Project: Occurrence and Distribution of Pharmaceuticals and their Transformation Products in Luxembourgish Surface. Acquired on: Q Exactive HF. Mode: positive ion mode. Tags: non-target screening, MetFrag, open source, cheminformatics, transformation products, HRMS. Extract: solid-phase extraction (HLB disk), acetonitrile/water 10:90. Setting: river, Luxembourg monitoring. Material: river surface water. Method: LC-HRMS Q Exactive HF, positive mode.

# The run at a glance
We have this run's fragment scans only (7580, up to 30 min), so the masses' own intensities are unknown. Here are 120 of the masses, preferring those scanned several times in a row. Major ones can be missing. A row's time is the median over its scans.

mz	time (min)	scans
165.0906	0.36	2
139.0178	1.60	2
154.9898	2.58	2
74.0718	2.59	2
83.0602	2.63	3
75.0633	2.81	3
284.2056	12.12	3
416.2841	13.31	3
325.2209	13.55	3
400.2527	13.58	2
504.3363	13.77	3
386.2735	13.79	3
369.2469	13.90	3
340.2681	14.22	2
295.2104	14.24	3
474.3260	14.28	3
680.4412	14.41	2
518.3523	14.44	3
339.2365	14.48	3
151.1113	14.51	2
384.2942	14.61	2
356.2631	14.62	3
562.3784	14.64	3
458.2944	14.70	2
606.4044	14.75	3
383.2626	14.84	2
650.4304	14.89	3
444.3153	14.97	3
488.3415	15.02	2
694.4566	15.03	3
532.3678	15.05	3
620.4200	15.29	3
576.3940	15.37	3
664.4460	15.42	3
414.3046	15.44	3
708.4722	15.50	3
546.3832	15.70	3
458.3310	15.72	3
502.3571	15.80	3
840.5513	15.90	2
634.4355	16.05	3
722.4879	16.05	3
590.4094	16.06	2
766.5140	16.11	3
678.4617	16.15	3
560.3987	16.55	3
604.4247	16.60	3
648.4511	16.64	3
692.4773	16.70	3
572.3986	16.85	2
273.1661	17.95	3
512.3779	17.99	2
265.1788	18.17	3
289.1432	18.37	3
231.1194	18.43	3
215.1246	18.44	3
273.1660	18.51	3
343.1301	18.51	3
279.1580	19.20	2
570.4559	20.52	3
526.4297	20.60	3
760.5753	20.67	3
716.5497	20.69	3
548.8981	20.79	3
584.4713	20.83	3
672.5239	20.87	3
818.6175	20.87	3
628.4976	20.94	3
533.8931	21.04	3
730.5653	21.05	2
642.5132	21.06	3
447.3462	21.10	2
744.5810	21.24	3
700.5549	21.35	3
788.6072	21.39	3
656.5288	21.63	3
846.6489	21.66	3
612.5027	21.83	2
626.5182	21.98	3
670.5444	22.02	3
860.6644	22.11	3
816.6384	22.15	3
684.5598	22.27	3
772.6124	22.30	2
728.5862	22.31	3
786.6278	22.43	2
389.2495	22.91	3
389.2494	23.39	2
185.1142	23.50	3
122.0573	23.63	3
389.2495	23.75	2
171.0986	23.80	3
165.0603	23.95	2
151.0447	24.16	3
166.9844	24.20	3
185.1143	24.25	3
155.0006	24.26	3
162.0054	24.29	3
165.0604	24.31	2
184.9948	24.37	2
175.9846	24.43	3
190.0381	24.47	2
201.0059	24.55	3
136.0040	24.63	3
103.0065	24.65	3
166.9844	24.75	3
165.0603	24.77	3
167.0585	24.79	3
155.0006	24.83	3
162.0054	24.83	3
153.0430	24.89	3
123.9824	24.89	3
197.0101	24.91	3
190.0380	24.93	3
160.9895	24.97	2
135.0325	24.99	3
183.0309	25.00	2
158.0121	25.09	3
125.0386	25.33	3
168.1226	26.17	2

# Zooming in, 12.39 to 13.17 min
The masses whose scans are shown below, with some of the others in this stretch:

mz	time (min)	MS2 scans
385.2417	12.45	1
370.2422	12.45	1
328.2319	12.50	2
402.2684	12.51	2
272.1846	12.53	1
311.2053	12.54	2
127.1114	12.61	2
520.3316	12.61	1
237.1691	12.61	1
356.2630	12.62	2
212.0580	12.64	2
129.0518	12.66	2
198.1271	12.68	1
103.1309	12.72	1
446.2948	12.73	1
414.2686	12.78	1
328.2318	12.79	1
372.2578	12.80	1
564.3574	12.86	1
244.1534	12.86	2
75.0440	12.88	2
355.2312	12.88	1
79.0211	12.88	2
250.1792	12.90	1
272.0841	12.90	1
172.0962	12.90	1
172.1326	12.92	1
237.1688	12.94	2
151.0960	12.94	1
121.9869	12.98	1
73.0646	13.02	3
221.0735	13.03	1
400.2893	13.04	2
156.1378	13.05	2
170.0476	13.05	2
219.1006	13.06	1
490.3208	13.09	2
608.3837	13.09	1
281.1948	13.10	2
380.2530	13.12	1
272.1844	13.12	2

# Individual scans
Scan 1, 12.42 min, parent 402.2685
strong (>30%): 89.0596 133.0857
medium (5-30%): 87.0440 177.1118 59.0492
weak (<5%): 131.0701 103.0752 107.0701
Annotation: Likely formula C17H36O9 ([M+NH4]+, ion C17H40NO9+). Class: Organooxygen compounds.
Candidates for C17H36O9 [M+NH4]+, with the chance of each:
  COCCOCCOCCOCCOCCOCCOCCOCCO 0.23
  OCCOCCOCCOCCCOCCOCCOCCOCCO (in silico) 0.06
  OCCOCCOCCCOCCOCCOCCOCCOCCO (in silico) 0.03
  none of these 0.68
Peak assignments:
  59.0492 C3H7O+
  87.0440 C4H7O2+
  89.0596 C4H9O2+
  133.0857 C6H13O3+
  177.1118 C8H17O4+

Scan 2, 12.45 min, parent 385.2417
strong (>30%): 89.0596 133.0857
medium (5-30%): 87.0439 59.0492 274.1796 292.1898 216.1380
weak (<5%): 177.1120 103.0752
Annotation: Comes out with scan 1, and the two masses fit one molecule, C17H36O9, as [M+NH4]+ there and [M+H]+ here. That would make the ion C17H37O9+.
Candidates for C17H36O9 [M+H]+, with the chance of each:
  COCCOCCOCCOCCOCCOCCOCCOCCO 0.15
  CC(CO)OCCOCCOCCOCCOCCOCCOCCO (in silico) 0.08
  CC(O)COCCOCCOCCOCCOCCOCCOCCO 0.05
  OCCCOCCOCCOCCOCCOCCOCCOCCO (in silico) 0.03
  none of these 0.69
Peak assignments:
  59.0492 C3H7O+
  87.0439 C4H7O2+
  89.0596 C4H9O2+
  133.0857 C6H13O3+
  177.1120 C8H17O4+

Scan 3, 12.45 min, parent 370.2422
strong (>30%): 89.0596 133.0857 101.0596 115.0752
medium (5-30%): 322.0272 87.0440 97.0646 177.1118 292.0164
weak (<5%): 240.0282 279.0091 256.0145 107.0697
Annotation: Likely formula C16H32O8 ([M+NH4]+, ion C16H36NO8+).
Candidates, with the chance of each:
  1,4,7,10,13,16,19,22-octaoxacyclotetracosane, C1COCCOCCOCCOCCOCCOCCOCCO1 as [M+NH4]+ 0.35
  NCCOCCOCCOCCOCCOCCOCCOCCO as [M+H]+ 0.04
  none of these 0.61
Peak assignments:
  87.0440 C4H7O2+
  89.0596 C4H9O2+
  97.0646 C6H9O+
  101.0596 C5H9O2+
  115.0752 C6H11O2+
  133.0857 C6H13O3+
  177.1118 C8H17O4+

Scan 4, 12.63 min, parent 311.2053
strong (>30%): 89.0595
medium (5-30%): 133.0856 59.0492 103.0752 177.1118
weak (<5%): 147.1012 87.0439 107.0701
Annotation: Likely formula C14H30O7 ([M+H]+, ion C14H31O7+). Class: Organooxygen compounds.
Candidates for C14H30O7 [M+H]+, with the chance of each:
  CC(O)COC(C)COCCOCCOCCOCCO (in silico) 0.08
  CC(CO)OCC(C)OCCOCCOCCOCCO (in silico) 0.07
  CC(O)COCCOCCOCCOCCOCC(C)O (in silico) 0.03
  none of these 0.82
Peak assignments:
  59.0492 C3H7O+
  87.0439 C4H7O2+
  89.0595 C4H9O2+
  103.0752 C5H11O2+
  133.0856 C6H13O3+
  147.1012 C7H15O3+
  177.1118 C8H17O4+

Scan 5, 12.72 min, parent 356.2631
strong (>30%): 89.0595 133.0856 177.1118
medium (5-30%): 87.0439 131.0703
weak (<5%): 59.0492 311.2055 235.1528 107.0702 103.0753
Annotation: Best ion formula, uncertain: C16H38NO7+. Class: Organooxygen compounds.
Peak assignments:
  59.0492 C3H7O+
  87.0439 C4H7O2+
  89.0595 C4H9O2+
  131.0703 C6H11O3+
  133.0856 C6H13O3+
  177.1118 C8H17O4+
  311.2055 C14H31O7+

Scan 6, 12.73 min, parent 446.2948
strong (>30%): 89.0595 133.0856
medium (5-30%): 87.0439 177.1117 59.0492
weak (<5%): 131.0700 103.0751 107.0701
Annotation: Likely formula C19H40O10 ([M+NH4]+, ion C19H44NO10+). Class: Organooxygen compounds.
Candidates for C19H40O10 [M+NH4]+, with the chance of each:
  CC(O)COCCOCCOCCOCCOCCOCCOCCOCCO 0.27
  CC(CO)OCCOCCOCCOCCOCCOCCOCCOCCO (in silico) 0.09
  nonaethylene glycol monomethyl ether, COCCOCCOCCOCCOCCOCCOCCOCCOCCO 0.07
  OCCCOCCOCCOCCOCCOCCOCCOCCOCCO (in silico) 0.04
  none of these 0.53
Peak assignments:
  59.0492 C3H7O+
  87.0439 C4H7O2+
  89.0595 C4H9O2+
  131.0700 C6H11O3+
  133.0856 C6H13O3+
  177.1117 C8H17O4+

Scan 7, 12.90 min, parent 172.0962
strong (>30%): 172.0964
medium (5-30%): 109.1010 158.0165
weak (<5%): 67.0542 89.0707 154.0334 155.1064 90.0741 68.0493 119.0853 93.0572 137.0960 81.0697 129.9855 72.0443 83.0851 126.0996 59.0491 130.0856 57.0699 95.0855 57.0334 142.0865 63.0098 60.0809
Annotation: Best ion formula, uncertain: C8H14NO3+. Another ion of the same compound would help confirm this.

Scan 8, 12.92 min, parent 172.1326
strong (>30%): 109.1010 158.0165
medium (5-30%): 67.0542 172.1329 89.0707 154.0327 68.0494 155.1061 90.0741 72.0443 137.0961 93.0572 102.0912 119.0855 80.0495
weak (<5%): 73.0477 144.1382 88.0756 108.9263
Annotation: Likely formula C9H17NO2 ([M+H]+, ion C9H18NO2+).
Candidates for C9H17NO2 [M+H]+, with the chance of each:
  gabapentin, NCC1(CC(=O)O)CCCCC1 0.35
  5-butylpyrrolidine-2-carboxylic acid, CCCCC1CCC(C(=O)O)N1 0.04
  none of these 0.61
Peak assignments:
  67.0542 C5H7+
  68.0494 C4H6N+
  72.0443 C3H6NO+
  80.0495 C5H6N+
  88.0756 C4H10NO+
  102.0912 C5H12NO+
  109.1010 C8H13+
  119.0855 C9H11+
  137.0961 C9H13O+
  144.1382 C8H18NO+
  155.1061 C9H15O2+
  172.1329 C9H18NO2+ (precursor)

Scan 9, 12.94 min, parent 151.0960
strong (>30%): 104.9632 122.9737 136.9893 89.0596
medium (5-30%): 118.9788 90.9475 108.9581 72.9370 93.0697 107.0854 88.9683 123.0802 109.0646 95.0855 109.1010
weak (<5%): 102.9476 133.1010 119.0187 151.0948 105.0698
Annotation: Likely formula C6H14O4 ([M+H]+, ion C6H15O4+). Much of the strong signal is not assigned to this ion.

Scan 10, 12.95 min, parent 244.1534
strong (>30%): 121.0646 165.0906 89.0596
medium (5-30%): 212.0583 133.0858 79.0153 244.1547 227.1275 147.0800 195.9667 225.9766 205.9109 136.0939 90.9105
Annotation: Tentatively 2-[2-(2-phenoxyethoxy)ethoxy]ethanol, OCCOCCOCCOc1ccccc1 (C12H18O4, [M+NH4]+). Class: Phenol ethers.
Candidates for C12H18O4 [M+NH4]+, with the chance of each:
  2-[2-(2-phenoxyethoxy)ethoxy]ethanol, OCCOCCOCCOc1ccccc1 0.63
  none of these 0.37
Peak assignments:
  89.0596 C4H9O2+
  121.0646 C8H9O+
  133.0858 C6H13O3+
  147.0800 C10H11O+
  165.0906 C10H13O2+
  227.1275 C12H19O4+
  244.1547 C12H22NO4+ (precursor)

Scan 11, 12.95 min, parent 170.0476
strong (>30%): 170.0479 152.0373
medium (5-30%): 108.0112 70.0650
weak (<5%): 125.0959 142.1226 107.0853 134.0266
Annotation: Tentatively 2-(2-hydroxyethylamino)ethanesulfonic acid, O=S(=O)(O)CCNCCO (C4H11NO4S, [M+H]+). Class: Organic sulfonic acids and derivatives.
Candidates for C4H11NO4S [M+H]+, with the chance of each:
  2-(2-hydroxyethylamino)ethanesulfonic acid, O=S(=O)(O)CCNCCO 0.57
  none of these 0.43
Peak assignments:
  70.0650 C4H8N+
  108.0112 C2H6NO2S+
  152.0373 C4H10NO3S+
  170.0479 C4H12NO4S+ (precursor)

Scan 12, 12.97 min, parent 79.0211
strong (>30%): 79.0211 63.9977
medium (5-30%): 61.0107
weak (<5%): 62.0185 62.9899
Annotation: Dimethyl sulfoxide, C[S+](C)[O-]; C2H6OS, [M+H]+. No standard was run.
Candidates for C2H6OS [M+H]+, with the chance of each:
  Dimethyl sulfoxide, C[S+](C)[O-] 0.90
  none of these 0.10
Peak assignments:
  61.0107 C2H5S+
  79.0211 C2H7OS+ (precursor)

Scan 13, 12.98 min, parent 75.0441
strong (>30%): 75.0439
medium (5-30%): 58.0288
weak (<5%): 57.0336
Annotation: Likely formula C3H6O2 ([M+H]+, ion C3H7O2+).

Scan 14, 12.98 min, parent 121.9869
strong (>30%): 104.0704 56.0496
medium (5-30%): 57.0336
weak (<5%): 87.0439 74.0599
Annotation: Formula: undetermined. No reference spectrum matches.

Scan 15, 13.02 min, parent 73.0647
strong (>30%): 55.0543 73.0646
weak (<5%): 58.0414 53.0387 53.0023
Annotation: Likely formula C4H8O ([M+H]+, ion C4H9O+). Class: Organooxygen compounds.
Candidates for C4H8O [M+H]+, with the chance of each:
  Butanone, CCC(C)=O 0.47
  2-methylpropanal, CC(C)C=O 0.11
  none of these 0.42
Peak assignments:
  55.0543 C4H7+
  73.0646 C4H9O+ (precursor)

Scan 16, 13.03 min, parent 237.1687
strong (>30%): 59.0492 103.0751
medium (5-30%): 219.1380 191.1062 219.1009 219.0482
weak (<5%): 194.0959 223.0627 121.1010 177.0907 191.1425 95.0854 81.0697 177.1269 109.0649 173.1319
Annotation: Likely formula C11H24O5 ([M+H]+, ion C11H25O5+). Class: Organooxygen compounds.
Peak assignments:
  59.0492 C3H7O+
  103.0751 C5H11O2+
  121.1010 C9H13+

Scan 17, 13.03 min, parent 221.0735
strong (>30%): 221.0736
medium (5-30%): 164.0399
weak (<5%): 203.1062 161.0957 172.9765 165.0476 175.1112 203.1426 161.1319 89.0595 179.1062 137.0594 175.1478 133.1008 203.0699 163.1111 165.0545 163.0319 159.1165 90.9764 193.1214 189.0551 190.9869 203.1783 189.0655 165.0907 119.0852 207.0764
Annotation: Best ion formula, uncertain: C11H13N2OS+. This spectrum alone may not be enough to confirm it.
Peak assignments:
  119.0852 C9H11+
  133.1008 C10H13+
  161.0957 C11H13O+
  163.0319 C8H7N2S+
  164.0399 C8H8N2S+•
  165.0476 C8H9N2S+
  221.0736 C11H13N2OS+ (precursor)

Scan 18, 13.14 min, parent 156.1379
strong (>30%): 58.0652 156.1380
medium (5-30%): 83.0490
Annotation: Tentatively Triacetonamine, CC1(C)CC(=O)CC(C)(C)N1 or a related isomer (C9H17NO, [M+H]+). Class: Piperidines.
Candidates for C9H17NO [M+H]+, with the chance of each:
  Triacetonamine, CC1(C)CC(=O)CC(C)(C)N1 0.45
  none of these 0.55
Peak assignments:
  58.0652 C3H8N+
  83.0490 C5H7O+
  156.1380 C9H18NO+ (precursor)

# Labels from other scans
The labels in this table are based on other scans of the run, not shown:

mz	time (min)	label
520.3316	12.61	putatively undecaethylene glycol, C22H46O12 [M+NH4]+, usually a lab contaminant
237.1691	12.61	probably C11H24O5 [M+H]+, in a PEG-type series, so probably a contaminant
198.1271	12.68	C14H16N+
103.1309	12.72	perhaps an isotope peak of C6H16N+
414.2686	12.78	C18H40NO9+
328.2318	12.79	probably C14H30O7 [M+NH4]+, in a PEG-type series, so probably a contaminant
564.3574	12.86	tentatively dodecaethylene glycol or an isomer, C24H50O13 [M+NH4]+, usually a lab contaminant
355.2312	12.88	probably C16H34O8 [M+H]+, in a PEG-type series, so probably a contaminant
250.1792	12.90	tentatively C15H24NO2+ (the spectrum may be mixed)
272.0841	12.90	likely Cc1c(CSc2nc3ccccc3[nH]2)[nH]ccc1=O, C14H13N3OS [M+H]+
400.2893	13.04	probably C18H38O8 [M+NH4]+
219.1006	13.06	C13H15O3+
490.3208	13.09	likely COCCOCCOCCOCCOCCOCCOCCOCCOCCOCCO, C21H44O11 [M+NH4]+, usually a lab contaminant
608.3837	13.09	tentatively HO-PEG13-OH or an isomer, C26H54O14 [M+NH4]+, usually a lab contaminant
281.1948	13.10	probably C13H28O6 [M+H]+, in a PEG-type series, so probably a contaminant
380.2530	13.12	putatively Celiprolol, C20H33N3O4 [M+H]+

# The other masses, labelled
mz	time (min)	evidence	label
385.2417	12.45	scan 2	probably C17H36O9 [M+H]+
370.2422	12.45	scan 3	probably C16H32O8 [M+NH4]+
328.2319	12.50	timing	probably [M+NH4]+ of the molecule that gives 311.2053 (C14H30O7), in a PEG-type series, so probably a contaminant
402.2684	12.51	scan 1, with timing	probably [M+NH4]+ of the molecule that gives 385.2417 (C17H36O9)
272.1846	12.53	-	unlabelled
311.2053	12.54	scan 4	probably C14H30O7 [M+H]+, in a PEG-type series, so probably a contaminant
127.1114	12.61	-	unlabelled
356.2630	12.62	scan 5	tentatively C16H38NO7+
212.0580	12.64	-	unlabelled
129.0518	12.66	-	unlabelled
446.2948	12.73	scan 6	probably C19H40O10 [M+NH4]+, in a PEG-type series, so probably a contaminant
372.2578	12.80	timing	probably [M+NH4]+ of the molecule that gives 355.2312 (C16H34O8), in a PEG-type series, so probably a contaminant
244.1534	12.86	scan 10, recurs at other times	tentatively 2-[2-(2-phenoxyethoxy)ethoxy]ethanol, C12H18O4 [M+NH4]+, usually a lab contaminant (perhaps background, or a peak's tail)
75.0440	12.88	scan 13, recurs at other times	probably C3H6O2 [M+H]+ (perhaps background, or a peak's tail)
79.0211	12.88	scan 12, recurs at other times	Dimethyl sulfoxide, C2H6OS [M+H]+, usually a lab contaminant (perhaps background, or a peak's tail)
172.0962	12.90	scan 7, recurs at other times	tentatively C8H14NO3+ (perhaps background, or a peak's tail)
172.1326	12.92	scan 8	probably C9H17NO2 [M+H]+
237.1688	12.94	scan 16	probably C11H24O5 [M+H]+, in a PEG-type series, so probably a contaminant
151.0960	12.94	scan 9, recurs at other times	probably C6H14O4 [M+H]+ (the spectrum may be mixed) (perhaps background, or a peak's tail)
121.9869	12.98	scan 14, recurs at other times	unlabelled (perhaps background, or a peak's tail)
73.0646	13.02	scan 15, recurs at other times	probably C4H8O [M+H]+ (perhaps background, or a peak's tail)
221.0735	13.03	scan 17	tentatively C11H13N2OS+
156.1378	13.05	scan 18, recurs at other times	tentatively Triacetonamine or an isomer, C9H17NO [M+H]+, usually a lab contaminant (perhaps background, or a peak's tail)
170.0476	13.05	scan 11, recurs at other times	tentatively 2-(2-hydroxyethylamino)ethanesulfonic acid, C4H11NO4S [M+H]+ (perhaps background, or a peak's tail)
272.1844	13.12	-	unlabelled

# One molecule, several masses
- At 12.45 min, 2 masses probably come from one molecule, C17H36O9: 385.2417 [M+H]+ and 402.2684 [M+NH4]+.
- At 12.54 min, 2 masses probably come from one molecule, C14H30O7, in a PEG-type series, so probably a contaminant: 311.2053 [M+H]+ and 328.2319 [M+NH4]+.
- At 12.88 min, 2 masses probably come from one molecule, C16H34O8, in a PEG-type series, so probably a contaminant: 355.2312 [M+H]+ and 372.2578 [M+NH4]+.